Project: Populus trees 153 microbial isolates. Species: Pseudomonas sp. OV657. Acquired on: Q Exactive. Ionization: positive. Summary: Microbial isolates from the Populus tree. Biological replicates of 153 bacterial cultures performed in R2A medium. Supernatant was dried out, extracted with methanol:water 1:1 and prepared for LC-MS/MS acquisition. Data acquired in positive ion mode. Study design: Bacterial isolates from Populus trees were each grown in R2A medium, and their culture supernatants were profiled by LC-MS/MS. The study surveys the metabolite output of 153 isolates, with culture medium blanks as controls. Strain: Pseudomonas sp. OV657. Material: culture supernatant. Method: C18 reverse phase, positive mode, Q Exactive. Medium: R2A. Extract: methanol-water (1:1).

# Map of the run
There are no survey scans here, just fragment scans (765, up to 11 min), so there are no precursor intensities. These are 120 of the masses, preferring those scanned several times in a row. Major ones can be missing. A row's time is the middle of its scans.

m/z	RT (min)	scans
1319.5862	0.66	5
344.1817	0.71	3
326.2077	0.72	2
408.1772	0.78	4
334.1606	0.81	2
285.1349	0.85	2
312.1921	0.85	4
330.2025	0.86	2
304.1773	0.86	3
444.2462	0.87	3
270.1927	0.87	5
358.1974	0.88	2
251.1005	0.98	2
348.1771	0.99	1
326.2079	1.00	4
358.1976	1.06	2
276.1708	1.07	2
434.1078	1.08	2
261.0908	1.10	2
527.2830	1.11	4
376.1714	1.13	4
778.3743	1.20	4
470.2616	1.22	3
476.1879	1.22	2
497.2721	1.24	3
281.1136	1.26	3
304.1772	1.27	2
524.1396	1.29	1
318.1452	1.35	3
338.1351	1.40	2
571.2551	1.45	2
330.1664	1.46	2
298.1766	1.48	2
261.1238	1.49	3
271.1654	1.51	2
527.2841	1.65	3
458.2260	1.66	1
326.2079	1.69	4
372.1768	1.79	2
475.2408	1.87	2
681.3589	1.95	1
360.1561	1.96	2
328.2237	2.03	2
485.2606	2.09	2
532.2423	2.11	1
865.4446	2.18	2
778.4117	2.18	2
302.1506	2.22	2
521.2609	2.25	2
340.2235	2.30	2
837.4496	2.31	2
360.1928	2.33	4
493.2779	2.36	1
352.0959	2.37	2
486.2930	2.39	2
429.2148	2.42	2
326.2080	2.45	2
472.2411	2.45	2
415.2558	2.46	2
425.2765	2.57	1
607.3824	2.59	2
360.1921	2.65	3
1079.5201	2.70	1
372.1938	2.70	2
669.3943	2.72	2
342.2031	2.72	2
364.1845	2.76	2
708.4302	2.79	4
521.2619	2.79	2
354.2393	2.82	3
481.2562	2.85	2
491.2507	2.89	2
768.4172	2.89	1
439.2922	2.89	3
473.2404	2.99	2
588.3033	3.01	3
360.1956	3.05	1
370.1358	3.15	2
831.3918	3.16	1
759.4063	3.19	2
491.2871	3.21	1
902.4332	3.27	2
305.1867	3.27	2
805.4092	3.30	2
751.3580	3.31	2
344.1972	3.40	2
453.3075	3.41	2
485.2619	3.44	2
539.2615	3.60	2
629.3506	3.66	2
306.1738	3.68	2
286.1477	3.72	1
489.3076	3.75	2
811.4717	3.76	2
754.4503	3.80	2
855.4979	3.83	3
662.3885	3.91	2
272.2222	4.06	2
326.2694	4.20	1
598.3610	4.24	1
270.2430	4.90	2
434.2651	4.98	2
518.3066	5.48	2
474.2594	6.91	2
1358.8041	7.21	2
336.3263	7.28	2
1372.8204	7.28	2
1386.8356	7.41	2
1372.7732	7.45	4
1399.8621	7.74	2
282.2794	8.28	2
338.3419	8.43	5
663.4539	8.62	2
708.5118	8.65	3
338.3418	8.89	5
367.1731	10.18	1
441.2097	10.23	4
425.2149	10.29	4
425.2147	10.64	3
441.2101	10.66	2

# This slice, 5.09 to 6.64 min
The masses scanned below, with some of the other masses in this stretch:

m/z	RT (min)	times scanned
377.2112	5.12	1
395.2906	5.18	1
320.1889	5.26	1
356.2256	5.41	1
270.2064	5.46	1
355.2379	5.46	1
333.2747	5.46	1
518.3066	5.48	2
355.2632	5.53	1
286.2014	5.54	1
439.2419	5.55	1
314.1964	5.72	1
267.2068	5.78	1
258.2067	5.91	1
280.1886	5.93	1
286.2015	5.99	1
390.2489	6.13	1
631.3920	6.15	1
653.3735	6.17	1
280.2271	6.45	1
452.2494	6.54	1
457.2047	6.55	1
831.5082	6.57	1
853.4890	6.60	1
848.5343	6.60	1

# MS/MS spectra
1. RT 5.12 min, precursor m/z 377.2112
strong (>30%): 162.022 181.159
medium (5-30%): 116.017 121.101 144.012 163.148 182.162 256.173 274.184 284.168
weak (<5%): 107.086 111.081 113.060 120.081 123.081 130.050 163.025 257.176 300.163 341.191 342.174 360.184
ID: Ion C17H33N2O5S+, likely [M+H]+ of C17H32N2O5S; structure open. Likely class: Carboxylic acids and derivatives.
Peak formulas, by exact mass:
107.086 = C8H11+
116.017 = C4H6NOS+
121.101 = C9H13+
144.012 = C5H6NO2S+
162.022 = C5H8NO3S+
163.148 = C12H19+
181.159 = C12H21O+
256.173 = C14H26NOS+
274.184 = C14H28NO2S+
284.168 = C15H26NO2S+ (C2H7NO3 lost)
360.184 = C17H30NO5S+ (NH3 lost)
Possible structures for C17H32N2O5S [M+H]+ (probability):
10% CCCCCCCCCC(O)CC(=O)NC(CS)C(=O)NCC(=O)O (in silico)
90% something else

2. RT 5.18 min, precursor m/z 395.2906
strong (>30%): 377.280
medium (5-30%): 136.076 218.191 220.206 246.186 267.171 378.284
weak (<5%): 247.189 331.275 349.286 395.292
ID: Composition C22H39N2O4+; not identified further. Likely class: Carboxylic acids and derivatives.
Peak formulas, by exact mass:
136.076 = C8H10NO+
218.191 = C15H24N+
220.206 = C15H26N+
246.186 = C16H24NO+
267.171 = C14H23N2O3+
377.280 = C22H37N2O3+ (H2O lost)
395.292 = C22H39N2O4+ precursor

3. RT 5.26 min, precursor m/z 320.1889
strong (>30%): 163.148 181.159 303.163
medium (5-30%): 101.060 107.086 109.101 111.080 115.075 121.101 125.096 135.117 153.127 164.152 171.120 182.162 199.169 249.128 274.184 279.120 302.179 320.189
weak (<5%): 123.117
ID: Composition C15H30NO4S+; not identified further. Likely class: Carboxylic acids and derivatives.
Peak formulas, by exact mass:
101.060 = C5H9O2+
107.086 = C8H11+
109.101 = C8H13+
111.080 = C7H11O+
115.075 = C6H11O2+
121.101 = C9H13+
123.117 = C9H15+
125.096 = C8H13O+
135.117 = C10H15+
153.127 = C10H17O+
163.148 = C12H19+
171.120 = C10H19S+
181.159 = C12H21O+
199.169 = C12H23O2+
274.184 = C14H28NO2S+ (CH2O2 lost)
302.179 = C15H28NO3S+ (H2O lost)
303.163 = C15H27O4S+ (NH3 lost)
320.189 = C15H30NO4S+ precursor

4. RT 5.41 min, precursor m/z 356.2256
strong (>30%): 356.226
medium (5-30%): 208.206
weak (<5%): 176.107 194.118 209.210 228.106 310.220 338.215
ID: Best formula C19H33NO3S as [M+H]+; not identified further.
Peak formulas, by exact mass:
208.206 = C14H26N+
228.106 = C11H18NO2S+
310.220 = C18H32NOS+ (CH2O2 lost)
338.215 = C19H32NO2S+ (H2O lost)
356.226 = C19H34NO3S+ precursor

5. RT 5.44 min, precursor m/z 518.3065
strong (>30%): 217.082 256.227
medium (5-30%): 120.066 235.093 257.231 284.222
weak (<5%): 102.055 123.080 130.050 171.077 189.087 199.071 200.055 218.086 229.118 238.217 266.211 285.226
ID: Ion C24H44N3O9+, likely [M+H]+ of C24H43N3O9; structure open.
Peak formulas, by exact mass:
120.066 = C4H10NO3+
130.050 = C5H8NO3+
217.082 = C8H13N2O5+
229.118 = C10H17N2O4+
235.093 = C8H15N2O6+
256.227 = C15H30NO2+
284.222 = C16H30NO3+
Possible structures for C24H43N3O9 [M+H]+ (probability):
7% CCCCCCCC(O)CC(=O)NC(C(=O)NC(CC(=O)O)C(=O)NC(C(=O)O)C(C)O)C(C)CC (in silico)
3% CCCCCCCC(O)CC(=O)NC(CC(C)C)C(=O)NC(CC(=O)O)C(=O)NC(C(=O)O)C(C)O (in silico)
90% something else

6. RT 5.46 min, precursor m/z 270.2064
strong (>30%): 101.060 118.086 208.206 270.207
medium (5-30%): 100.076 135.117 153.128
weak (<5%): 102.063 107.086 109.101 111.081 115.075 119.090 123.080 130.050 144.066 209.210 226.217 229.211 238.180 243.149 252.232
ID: Composition C15H28NO3+; not identified further.
Peak formulas, by exact mass:
100.076 = C5H10NO+
101.060 = C5H9O2+
107.086 = C8H11+
118.086 = C5H12NO2+
123.080 = C8H11O+
130.050 = C5H8NO3+
135.117 = C10H15+
144.066 = C6H10NO3+
153.128 = C10H17O+
208.206 = C14H26N+ (CH2O3 lost)
226.217 = C14H28NO+ (CO2 lost)
238.180 = C14H24NO2+ (CH4O lost)
270.207 = C15H28NO3+ precursor

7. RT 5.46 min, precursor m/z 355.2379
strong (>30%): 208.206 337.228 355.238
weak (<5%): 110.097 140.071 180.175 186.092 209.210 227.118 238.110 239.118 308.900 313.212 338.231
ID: Composition C22H31N2O2+; not identified further.
Peak formulas, by exact mass:
208.206 = C14H26N+
227.118 = C14H15N2O+
337.228 = C22H29N2O+ (H2O lost)
355.238 = C22H31N2O2+ precursor

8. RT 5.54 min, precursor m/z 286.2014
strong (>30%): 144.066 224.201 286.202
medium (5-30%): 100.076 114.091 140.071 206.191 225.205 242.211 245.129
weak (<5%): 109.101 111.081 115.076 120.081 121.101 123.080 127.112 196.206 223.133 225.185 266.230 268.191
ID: Composition C15H28NO4+; not identified further.
Peak formulas, by exact mass:
100.076 = C5H10NO+
114.091 = C6H12NO+
120.081 = C8H10N+
140.071 = C7H10NO2+
144.066 = C6H10NO3+
196.206 = C13H26N+ (C2H2O4 lost)
206.191 = C14H24N+ (CH4O4 lost)
224.201 = C14H26NO+ (CH2O3 lost)
225.185 = C14H25O2+ (CH3NO2 lost)
242.211 = C14H28NO2+ (CO2 lost)
286.202 = C15H28NO4+ precursor

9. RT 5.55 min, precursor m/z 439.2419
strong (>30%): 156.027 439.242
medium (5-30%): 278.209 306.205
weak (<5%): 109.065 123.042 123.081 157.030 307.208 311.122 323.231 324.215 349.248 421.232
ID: Ion C20H36N2NaO7+, likely [M+Na]+ of C20H36N2O7; structure open. Likely class: Carboxylic acids and derivatives.
Peak formulas, by exact mass:
156.027 = C4H7NNaO4+
278.209 = C15H29NNaO2+
306.205 = C16H29NNaO3+
324.215 = C16H31NNaO4+
421.232 = C20H34N2NaO6+ (H2O lost)
439.242 = C20H36N2NaO7+ precursor
Possible structures for C20H36N2O7 [M+Na]+ (probability):
6% CCCCCCCC(O)CC(=O)NC(CC(C)C)C(=O)NC(CC(=O)O)C(=O)O (in silico)
5% CCCCCCCC(O)CC(=O)NC(C(=O)NC(CC(=O)O)C(=O)O)C(C)CC (in silico)
89% something else

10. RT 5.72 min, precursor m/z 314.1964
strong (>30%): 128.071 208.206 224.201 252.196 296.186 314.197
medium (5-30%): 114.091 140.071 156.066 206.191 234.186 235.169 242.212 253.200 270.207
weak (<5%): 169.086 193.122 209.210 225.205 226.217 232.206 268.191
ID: Composition C16H28NO5+; not identified further.
Peak formulas, by exact mass:
114.091 = C6H12NO+
128.071 = C6H10NO2+
140.071 = C7H10NO2+
156.066 = C7H10NO3+
206.191 = C14H24N+
208.206 = C14H26N+
224.201 = C14H26NO+ (C2H2O4 lost)
234.186 = C15H24NO+ (CH4O4 lost)
235.169 = C15H23O2+ (CH5NO3 lost)
242.212 = C14H28NO2+ (C2O3 lost)
252.196 = C15H26NO2+ (CH2O3 lost)
268.191 = C15H26NO3+ (CH2O2 lost)
270.207 = C15H28NO3+ (CO2 lost)
296.186 = C16H26NO4+ (H2O lost)
314.197 = C16H28NO5+ precursor

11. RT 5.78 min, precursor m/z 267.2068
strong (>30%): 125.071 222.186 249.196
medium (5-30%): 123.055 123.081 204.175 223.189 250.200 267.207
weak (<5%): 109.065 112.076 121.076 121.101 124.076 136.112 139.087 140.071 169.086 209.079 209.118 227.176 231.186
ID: Ion C15H27N2O2+, likely [M+H]+ of C15H26N2O2; structure open.
Peak formulas, by exact mass:
121.076 = C7H9N2+
123.055 = C6H7N2O+
123.081 = C8H11O+
125.071 = C6H9N2O+
204.175 = C14H22N+ (CH5NO2 lost)
222.186 = C14H24NO+ (CH3NO lost)
231.186 = C15H23N2+ (2 H2O lost)
249.196 = C15H25N2O+ (H2O lost)
267.207 = C15H27N2O2+ precursor

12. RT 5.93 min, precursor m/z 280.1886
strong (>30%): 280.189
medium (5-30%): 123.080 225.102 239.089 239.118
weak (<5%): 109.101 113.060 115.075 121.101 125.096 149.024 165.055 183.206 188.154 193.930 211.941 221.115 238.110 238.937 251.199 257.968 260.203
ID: Composition C14H27NNaO3+; not identified further. This ion alone may not settle the call.

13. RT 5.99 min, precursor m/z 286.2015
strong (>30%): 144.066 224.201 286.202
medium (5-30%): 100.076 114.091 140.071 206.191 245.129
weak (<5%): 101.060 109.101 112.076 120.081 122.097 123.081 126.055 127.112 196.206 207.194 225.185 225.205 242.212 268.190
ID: Composition C15H28NO4+; not identified further.
Peak formulas, by exact mass:
100.076 = C5H10NO+
114.091 = C6H12NO+
140.071 = C7H10NO2+
144.066 = C6H10NO3+
206.191 = C14H24N+ (CH4O4 lost)
224.201 = C14H26NO+ (CH2O3 lost)
242.212 = C14H28NO2+ (CO2 lost)
286.202 = C15H28NO4+ precursor

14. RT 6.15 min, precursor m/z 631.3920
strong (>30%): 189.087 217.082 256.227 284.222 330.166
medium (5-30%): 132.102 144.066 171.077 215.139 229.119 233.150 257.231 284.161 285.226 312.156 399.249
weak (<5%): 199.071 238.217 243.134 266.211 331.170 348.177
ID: Ion C30H55N4O10+, likely [M+H]+ of C30H54N4O10; structure open.
Peak formulas, by exact mass:
132.102 = C6H14NO2+
144.066 = C6H10NO3+
171.077 = C7H11N2O3+
189.087 = C7H13N2O4+
199.071 = C8H11N2O4+
215.139 = C10H19N2O3+
217.082 = C8H13N2O5+
229.119 = C10H17N2O4+
233.150 = C10H21N2O4+
256.227 = C15H30NO2+
284.161 = C13H22N3O4+
284.222 = C16H30NO3+
312.156 = C14H22N3O5+
330.166 = C14H24N3O6+
348.177 = C14H26N3O7+
399.249 = C20H35N2O6+

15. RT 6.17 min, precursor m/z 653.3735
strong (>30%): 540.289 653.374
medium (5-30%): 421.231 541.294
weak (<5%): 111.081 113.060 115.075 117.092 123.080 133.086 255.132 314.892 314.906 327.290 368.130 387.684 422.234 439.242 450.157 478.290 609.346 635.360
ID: Comes out with scan 14, and the two masses fit one molecule, C30H54N4O10, as [M+H]+ there and [M+Na]+ here. So this ion is probably C30H54N4NaO10+.
Peak formulas, by exact mass:
111.081 = C7H11O+
113.060 = C6H9O2+
123.080 = C8H11O+
133.086 = C6H13O3+
255.132 = C10H20N2NaO4+
327.290 = C20H39O3+
540.289 = C24H43N3NaO9+
609.346 = C28H50N4NaO9+ (C2H4O lost)
653.374 = C30H54N4NaO10+ precursor

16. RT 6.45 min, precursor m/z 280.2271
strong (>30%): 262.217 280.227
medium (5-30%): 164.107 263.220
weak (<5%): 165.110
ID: Ion C17H30NO2+, likely [M+H]+ of C17H29NO2; structure open.
Peak formulas, by exact mass:
164.107 = C10H14NO+
262.217 = C17H28NO+ (H2O lost)
280.227 = C17H30NO2+ precursor

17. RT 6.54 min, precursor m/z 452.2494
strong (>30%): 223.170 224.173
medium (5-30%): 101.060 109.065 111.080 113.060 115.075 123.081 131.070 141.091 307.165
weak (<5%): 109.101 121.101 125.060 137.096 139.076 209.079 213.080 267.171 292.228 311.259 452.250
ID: Ion C20H38NO10+, likely [M+NH4]+ of C20H34O10; structure open. This ion alone may not settle the call.
Peak formulas, by exact mass:
101.060 = C5H9O2+
109.065 = C7H9O+
111.080 = C7H11O+
113.060 = C6H9O2+
115.075 = C6H11O2+
123.081 = C8H11O+
125.060 = C7H9O2+
131.070 = C6H11O3+
139.076 = C8H11O2+
141.091 = C8H13O2+
223.170 = C14H23O2+
452.250 = C20H38NO10+ precursor

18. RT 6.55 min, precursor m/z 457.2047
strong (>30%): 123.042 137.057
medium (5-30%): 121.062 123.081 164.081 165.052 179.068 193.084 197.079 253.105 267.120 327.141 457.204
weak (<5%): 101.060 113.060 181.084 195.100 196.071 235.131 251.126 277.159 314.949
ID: Elutes with scan 17, and the two masses fit one molecule, C20H34O10, as [M+NH4]+ there and [M+Na]+ here. So this ion is probably C20H34NaO10+.
Peak formulas, by exact mass:
121.062 = C6H10NaO+
123.042 = C5H8NaO2+
123.081 = C8H11O+
137.057 = C6H10NaO2+
165.052 = C7H10NaO3+
179.068 = C8H12NaO3+
193.084 = C9H14NaO3+
195.100 = C9H16NaO3+
197.079 = C8H14NaO4+
253.105 = C11H18NaO5+
267.120 = C12H20NaO5+
327.141 = C14H24NaO7+
457.204 = C20H34NaO10+ precursor

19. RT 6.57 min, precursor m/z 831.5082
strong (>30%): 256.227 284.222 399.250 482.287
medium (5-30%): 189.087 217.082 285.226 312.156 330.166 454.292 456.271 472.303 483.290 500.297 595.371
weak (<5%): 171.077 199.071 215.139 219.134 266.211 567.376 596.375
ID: Best ion formula, uncertain: C39H71N6O13+.
Peak formulas, by exact mass:
189.087 = C7H13N2O4+
199.071 = C8H11N2O4+
215.139 = C10H19N2O3+
217.082 = C8H13N2O5+
256.227 = C15H30NO2+
266.211 = C16H28NO2+
284.222 = C16H30NO3+
312.156 = C14H22N3O5+
330.166 = C14H24N3O6+
454.292 = C23H40N3O6+
456.271 = C22H38N3O7+
472.303 = C23H42N3O7+
482.287 = C24H40N3O7+
500.297 = C24H42N3O8+

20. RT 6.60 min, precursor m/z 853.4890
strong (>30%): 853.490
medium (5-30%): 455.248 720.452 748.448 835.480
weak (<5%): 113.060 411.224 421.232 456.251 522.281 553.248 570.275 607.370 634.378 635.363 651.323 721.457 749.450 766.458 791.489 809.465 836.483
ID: Neutral losses: H2O to 835.480. By mass alone: 113.060 C6H9O2+.

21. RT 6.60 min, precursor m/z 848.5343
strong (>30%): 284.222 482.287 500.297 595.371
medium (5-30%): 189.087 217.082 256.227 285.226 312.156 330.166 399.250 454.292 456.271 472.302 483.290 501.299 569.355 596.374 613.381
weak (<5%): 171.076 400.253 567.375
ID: Best ion formula, uncertain: C39H74N7O13+.
Peak formulas, by exact mass:
189.087 = C7H13N2O4+
217.082 = C8H13N2O5+
256.227 = C15H30NO2+
284.222 = C16H30NO3+
312.156 = C14H22N3O5+
330.166 = C14H24N3O6+
472.302 = C23H42N3O7+
482.287 = C24H40N3O7+
500.297 = C24H42N3O8+

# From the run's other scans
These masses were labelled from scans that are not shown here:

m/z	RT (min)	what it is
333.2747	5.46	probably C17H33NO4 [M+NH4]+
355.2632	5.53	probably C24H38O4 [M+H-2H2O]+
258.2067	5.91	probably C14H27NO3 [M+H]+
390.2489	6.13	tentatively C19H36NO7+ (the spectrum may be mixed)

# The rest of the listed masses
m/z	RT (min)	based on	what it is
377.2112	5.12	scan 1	probably C17H32N2O5S [M+H]+
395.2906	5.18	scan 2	C22H39N2O4+
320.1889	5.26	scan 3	C15H30NO4S+
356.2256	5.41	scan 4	probably C19H33NO3S [M+H]+
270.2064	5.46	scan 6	C15H28NO3+
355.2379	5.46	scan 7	C22H31N2O2+
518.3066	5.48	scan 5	probably C24H43N3O9 [M+H]+
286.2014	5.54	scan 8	C15H28NO4+
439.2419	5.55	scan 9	probably C20H36N2O7 [M+Na]+
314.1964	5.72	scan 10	C16H28NO5+
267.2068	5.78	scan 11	probably C15H26N2O2 [M+H]+
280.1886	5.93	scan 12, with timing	probably [M+Na]+ of the molecule that gives 258.2067 (C14H27NO3)
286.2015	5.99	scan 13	C15H28NO4+
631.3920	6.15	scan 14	probably C30H54N4O10 [M+H]+
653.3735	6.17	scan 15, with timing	probably [M+Na]+ of the molecule that gives 631.3920 (C30H54N4O10)
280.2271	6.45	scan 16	probably C17H29NO2 [M+H]+
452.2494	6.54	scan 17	probably C20H34O10 [M+NH4]+
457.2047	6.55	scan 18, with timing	probably [M+Na]+ of the molecule that gives 452.2494 (C20H34O10)
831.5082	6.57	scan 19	tentatively C39H71N6O13+
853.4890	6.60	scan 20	unknown
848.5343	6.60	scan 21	tentatively C39H74N7O13+

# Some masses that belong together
- At 5.91 min, 2 masses probably come from one molecule, C14H27NO3: 258.2067 [M+H]+ and 280.1886 [M+Na]+.
- At 6.15 min, 2 masses probably come from one molecule, C30H54N4O10: 631.3920 [M+H]+ and 653.3735 [M+Na]+.
- At 6.54 min, 2 masses probably come from one molecule, C20H34O10: 452.2494 [M+NH4]+ and 457.2047 [M+Na]+.